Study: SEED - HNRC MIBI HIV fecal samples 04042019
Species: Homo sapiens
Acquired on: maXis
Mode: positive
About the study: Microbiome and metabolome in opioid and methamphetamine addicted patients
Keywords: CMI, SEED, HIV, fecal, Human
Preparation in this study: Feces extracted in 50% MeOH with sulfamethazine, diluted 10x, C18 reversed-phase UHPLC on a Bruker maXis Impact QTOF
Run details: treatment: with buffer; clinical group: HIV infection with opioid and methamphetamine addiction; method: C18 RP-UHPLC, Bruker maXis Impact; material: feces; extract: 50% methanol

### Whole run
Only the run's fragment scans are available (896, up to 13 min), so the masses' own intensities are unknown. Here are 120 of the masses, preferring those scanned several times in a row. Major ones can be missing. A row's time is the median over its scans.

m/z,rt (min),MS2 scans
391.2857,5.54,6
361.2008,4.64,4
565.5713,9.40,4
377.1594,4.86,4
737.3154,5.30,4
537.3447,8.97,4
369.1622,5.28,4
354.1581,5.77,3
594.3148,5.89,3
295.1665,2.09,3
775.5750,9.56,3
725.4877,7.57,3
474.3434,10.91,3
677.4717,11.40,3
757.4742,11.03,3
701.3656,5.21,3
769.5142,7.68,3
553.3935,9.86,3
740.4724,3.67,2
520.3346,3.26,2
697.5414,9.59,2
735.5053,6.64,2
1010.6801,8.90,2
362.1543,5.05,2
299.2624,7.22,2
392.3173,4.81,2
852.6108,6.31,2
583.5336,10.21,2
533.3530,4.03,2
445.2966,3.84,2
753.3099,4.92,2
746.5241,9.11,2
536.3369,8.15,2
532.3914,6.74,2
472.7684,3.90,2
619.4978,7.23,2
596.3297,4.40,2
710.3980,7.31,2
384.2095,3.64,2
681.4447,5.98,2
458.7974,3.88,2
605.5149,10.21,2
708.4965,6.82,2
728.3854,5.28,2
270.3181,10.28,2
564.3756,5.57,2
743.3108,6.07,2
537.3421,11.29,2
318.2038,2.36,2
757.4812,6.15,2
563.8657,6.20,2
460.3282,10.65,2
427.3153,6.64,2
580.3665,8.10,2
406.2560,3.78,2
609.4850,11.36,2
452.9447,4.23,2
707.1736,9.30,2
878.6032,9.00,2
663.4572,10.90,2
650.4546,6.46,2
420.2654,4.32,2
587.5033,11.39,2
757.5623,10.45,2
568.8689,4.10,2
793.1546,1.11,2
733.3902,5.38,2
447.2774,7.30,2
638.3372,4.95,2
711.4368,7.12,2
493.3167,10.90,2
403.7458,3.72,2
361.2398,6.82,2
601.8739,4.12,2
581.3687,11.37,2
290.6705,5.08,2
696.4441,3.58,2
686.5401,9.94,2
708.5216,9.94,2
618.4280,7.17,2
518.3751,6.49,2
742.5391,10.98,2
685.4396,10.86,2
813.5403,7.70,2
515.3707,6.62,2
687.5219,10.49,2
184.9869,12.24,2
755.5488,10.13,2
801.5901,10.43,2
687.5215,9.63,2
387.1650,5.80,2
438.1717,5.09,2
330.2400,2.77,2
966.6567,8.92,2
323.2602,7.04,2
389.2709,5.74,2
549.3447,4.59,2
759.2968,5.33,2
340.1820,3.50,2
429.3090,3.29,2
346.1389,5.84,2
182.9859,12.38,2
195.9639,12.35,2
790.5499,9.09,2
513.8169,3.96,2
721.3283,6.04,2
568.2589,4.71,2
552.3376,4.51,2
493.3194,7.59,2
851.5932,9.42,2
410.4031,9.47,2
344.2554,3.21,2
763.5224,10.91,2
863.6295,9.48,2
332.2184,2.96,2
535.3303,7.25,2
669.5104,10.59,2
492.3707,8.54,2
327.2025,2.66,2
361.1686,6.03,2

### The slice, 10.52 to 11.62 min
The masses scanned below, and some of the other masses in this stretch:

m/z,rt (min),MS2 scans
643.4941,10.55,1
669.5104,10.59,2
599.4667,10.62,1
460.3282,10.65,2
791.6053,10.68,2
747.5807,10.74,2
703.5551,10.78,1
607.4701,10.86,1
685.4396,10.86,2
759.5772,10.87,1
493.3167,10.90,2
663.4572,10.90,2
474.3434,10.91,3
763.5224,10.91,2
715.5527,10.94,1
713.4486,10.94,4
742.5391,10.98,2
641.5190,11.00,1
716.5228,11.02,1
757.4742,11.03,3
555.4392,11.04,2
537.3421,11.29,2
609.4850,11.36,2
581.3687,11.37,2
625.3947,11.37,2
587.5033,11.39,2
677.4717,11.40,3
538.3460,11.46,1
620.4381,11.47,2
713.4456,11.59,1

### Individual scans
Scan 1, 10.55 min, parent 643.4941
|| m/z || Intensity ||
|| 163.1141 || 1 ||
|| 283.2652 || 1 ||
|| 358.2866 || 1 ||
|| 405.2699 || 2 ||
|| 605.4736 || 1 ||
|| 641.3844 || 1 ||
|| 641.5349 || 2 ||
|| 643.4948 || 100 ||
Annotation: Ion formula probably C38H68NaO6+. This scan alone may not settle the call. Estimated probability 0.69.
Fragment ions:
  163.1141 C11H15O+
  283.2652 C18H35O2+
  405.2699 C24H37O5+
  643.4948 precursor

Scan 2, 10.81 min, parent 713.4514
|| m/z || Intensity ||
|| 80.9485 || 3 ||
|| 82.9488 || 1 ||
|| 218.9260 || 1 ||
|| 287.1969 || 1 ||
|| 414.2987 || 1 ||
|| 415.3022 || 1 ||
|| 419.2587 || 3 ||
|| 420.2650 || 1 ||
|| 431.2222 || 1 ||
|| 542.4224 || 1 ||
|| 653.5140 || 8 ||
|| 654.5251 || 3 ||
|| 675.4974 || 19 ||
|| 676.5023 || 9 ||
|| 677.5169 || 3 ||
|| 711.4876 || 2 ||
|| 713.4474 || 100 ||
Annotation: Ion formula probably C37H62N4NaO8+. This scan alone may not settle the call.

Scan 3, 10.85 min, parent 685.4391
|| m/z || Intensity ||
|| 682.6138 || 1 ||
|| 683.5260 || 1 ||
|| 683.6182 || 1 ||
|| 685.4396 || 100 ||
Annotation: Ion formula C42H63NaO4P+; adduct and structure open. This ion alone may not settle the call.

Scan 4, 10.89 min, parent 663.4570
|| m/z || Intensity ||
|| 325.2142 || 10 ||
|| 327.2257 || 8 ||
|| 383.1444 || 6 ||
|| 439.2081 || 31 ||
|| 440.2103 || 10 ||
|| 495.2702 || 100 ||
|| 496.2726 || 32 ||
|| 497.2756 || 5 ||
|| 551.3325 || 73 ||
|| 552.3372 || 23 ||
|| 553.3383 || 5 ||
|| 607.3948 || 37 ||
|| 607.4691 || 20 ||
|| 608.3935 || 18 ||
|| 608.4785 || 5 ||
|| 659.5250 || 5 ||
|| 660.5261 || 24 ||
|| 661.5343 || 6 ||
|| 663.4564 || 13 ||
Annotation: Neutral formula C42H63O4P ([M+H]+); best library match Tris(2,4-di-tert-butylphenyl)phosphate, SMILES CC(C)(C)c1ccc(OP(=O)(Oc2ccc(C(C)(C)C)cc2C(C)(C)C)Oc2ccc(C(C)(C)C)cc2C(C)(C)C)c(C(C)(C)C)c1. Belongs to Organic phosphoric acids and derivatives.
Fragment ions:
  383.1444 C22H24O4P+
  439.2081 C26H32O4P+
  495.2702 C30H40O4P+
  551.3325 C34H48O4P+
  607.3948 C38H56O4P+ (C4H8 lost)
  663.4564 precursor

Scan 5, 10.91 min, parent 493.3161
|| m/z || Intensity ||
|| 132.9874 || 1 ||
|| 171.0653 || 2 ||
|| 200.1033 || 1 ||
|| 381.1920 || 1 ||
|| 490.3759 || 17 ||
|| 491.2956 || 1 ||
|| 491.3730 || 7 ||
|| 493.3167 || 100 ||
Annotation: Ion formula C26H46NaO7+; adduct and structure open. This ion alone may not settle the call.

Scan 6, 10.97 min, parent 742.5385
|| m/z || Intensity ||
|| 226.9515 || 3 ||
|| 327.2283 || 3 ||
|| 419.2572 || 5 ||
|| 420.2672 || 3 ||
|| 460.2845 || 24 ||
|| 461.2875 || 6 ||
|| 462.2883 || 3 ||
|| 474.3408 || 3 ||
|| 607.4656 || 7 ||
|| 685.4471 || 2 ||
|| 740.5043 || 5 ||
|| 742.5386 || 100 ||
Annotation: Ion formula probably C46H73NNaO5+. This ion alone may not settle the call. Estimated probability 0.55.

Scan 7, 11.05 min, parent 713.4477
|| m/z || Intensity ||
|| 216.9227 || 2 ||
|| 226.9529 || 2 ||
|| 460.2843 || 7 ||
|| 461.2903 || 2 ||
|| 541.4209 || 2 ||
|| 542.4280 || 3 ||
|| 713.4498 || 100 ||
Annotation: C37H62N4NaO8+; most likely C37H62N4O8 as [M+Na]+. No structure assigned. This scan alone may not settle the call. Estimated probability 0.71.
Possible structures for C37H62N4O8 [M+Na]+ (probability):
  Veraguamide G, C=CCCCC1OC(=O)C(C(C)C)N(C)C(=O)C2CCCN2C(=O)C(C(C)CC)OC(=O)C(C(C)C)N(C)C(=O)C(C(C)C)N=C(O)C1C (0.42)
  something else (0.58)

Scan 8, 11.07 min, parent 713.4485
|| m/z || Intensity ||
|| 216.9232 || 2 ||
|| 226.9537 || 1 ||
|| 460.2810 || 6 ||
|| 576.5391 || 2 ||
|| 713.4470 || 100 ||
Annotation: C37H62N4NaO8+; most likely C37H62N4O8 as [M+Na]+. No structure assigned. Estimated probability 0.73. Likely class: Peptidomimetics. This scan alone may not settle the call.
Possible structures for C37H62N4O8 [M+Na]+ (probability):
  Veraguamide G, C=CCCCC1OC(=O)C(C(C)C)N(C)C(=O)C2CCCN2C(=O)C(C(C)CC)OC(=O)C(C(C)C)N(C)C(=O)C(C(C)C)N=C(O)C1C (0.42)
  something else (0.58)

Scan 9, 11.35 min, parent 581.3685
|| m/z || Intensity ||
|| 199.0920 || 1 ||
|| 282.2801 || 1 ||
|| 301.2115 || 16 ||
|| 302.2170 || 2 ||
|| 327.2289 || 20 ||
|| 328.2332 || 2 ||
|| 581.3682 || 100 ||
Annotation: C30H54NaO9+; most likely C30H54O9 as [M+Na]+. No structure assigned. This ion alone may not settle the call. Estimated probability 0.82.
Fragment ions:
  327.2289 C20H32NaO2+
  581.3682 precursor

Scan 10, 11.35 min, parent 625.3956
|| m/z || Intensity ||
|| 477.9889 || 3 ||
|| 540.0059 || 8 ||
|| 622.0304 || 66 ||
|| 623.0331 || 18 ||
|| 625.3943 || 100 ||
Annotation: Ion formula probably C32H58NaO10+. This ion alone may not settle the call.

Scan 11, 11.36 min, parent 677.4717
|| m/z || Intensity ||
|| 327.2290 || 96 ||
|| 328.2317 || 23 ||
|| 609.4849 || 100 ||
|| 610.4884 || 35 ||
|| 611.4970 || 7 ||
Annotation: Formula candidates: C36H71O7P2+ 0.11. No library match.

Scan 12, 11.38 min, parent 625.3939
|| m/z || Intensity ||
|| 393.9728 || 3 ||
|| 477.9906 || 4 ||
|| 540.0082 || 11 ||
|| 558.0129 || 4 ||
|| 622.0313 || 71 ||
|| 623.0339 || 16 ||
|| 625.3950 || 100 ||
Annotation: Ion formula C32H58NaO10+; adduct and structure open. This ion alone may not settle the call.

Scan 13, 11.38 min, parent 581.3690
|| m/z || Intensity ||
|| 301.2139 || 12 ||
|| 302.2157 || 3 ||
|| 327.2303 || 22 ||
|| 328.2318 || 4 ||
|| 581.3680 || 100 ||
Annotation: C30H54NaO9+; most likely C30H54O9 as [M+Na]+. No structure assigned. This ion alone may not settle the call. Estimated probability 0.80.
Fragment ions:
  301.2139 C18H30NaO2+
  327.2303 C20H32NaO2+
  581.3680 precursor

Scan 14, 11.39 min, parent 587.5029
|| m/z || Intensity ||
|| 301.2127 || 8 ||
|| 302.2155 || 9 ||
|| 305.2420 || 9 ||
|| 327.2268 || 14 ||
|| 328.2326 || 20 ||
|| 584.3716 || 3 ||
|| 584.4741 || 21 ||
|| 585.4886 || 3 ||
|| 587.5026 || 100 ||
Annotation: Ion formula probably C36H68NaO4+.

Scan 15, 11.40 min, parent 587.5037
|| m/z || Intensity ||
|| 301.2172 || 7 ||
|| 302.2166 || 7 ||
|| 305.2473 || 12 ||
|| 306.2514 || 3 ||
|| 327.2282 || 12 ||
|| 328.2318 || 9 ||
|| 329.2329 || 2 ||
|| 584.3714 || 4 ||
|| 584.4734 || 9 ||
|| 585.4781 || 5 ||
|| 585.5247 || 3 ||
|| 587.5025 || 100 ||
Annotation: Ion formula probably C36H68NaO4+.

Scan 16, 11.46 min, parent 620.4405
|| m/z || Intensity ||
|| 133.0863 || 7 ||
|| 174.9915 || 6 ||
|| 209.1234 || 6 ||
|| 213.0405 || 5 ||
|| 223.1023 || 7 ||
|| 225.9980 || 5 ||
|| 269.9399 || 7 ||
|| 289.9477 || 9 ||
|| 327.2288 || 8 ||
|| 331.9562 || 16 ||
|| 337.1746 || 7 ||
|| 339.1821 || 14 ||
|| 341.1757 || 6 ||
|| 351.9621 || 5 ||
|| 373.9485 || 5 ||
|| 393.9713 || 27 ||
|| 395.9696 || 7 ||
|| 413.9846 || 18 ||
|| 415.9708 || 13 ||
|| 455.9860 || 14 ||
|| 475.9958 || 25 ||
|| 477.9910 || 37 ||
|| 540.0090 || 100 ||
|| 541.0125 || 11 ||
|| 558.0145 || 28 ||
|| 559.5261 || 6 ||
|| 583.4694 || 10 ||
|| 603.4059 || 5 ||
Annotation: Ion formula C32H62NO10+; adduct and structure open. This scan alone may not settle the call. Much of the strong signal is not assigned to this ion.

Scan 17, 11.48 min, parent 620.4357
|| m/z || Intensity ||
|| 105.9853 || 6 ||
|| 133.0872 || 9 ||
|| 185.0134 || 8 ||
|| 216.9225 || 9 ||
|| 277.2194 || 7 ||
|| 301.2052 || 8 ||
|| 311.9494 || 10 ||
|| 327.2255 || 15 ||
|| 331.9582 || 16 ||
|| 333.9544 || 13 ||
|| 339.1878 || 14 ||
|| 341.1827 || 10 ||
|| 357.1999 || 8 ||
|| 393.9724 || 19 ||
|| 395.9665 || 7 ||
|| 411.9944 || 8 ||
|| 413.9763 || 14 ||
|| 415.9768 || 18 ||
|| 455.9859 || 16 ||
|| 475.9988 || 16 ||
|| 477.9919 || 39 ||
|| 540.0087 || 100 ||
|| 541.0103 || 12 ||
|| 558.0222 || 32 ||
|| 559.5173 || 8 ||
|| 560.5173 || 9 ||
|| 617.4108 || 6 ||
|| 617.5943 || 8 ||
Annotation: Ion formula C32H62NO10+; adduct and structure open. This scan alone may not settle the call. Much of the strong signal is not assigned to this ion.

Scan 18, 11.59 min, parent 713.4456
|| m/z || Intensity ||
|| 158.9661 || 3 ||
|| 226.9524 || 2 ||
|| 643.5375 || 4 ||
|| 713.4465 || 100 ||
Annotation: Ion formula C36H66NaO12+; adduct and structure open. This ion alone may not settle the call.

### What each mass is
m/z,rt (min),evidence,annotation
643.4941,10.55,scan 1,tentatively C38H68NaO6+
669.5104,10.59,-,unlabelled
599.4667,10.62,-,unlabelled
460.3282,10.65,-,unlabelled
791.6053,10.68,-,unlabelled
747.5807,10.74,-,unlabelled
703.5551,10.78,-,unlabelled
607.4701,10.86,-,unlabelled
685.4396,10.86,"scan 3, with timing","probably [M+Na]+ of the molecule that gives 663.4572 (putatively Tris(2,4-di-tert-butylphenyl)phosphate), usually a lab contaminant"
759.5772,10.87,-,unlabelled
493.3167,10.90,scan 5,probably C26H46NaO7+
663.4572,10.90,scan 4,"putatively Tris(2,4-di-tert-butylphenyl)phosphate, C42H63O4P [M+H]+, usually a lab contaminant"
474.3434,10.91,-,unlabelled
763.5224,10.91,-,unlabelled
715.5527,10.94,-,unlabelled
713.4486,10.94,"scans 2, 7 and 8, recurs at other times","probably C37H62N4O8 [M+Na]+ (perhaps background, or a peak's tail)"
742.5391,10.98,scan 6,tentatively C46H73NNaO5+
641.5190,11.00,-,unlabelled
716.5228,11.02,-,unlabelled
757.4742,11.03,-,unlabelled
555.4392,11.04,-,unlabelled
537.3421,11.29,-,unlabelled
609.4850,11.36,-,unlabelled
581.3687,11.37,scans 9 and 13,probably C30H54O9 [M+Na]+
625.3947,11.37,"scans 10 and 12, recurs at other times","tentatively C32H58NaO10+ (perhaps background, or a peak's tail)"
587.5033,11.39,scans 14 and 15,tentatively C36H68NaO4+
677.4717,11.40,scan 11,unlabelled
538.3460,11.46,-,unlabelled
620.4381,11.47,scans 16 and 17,probably C32H62NO10+ (the spectrum may be mixed)
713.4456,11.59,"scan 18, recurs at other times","probably C36H66NaO12+ (perhaps background, or a peak's tail)"

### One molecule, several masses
- At 10.90 min, 2 masses probably come from one molecule, putatively Tris(2,4-di-tert-butylphenyl)phosphate (C42H63O4P), usually a lab contaminant: 663.4572 [M+H]+ and 685.4396 [M+Na]+.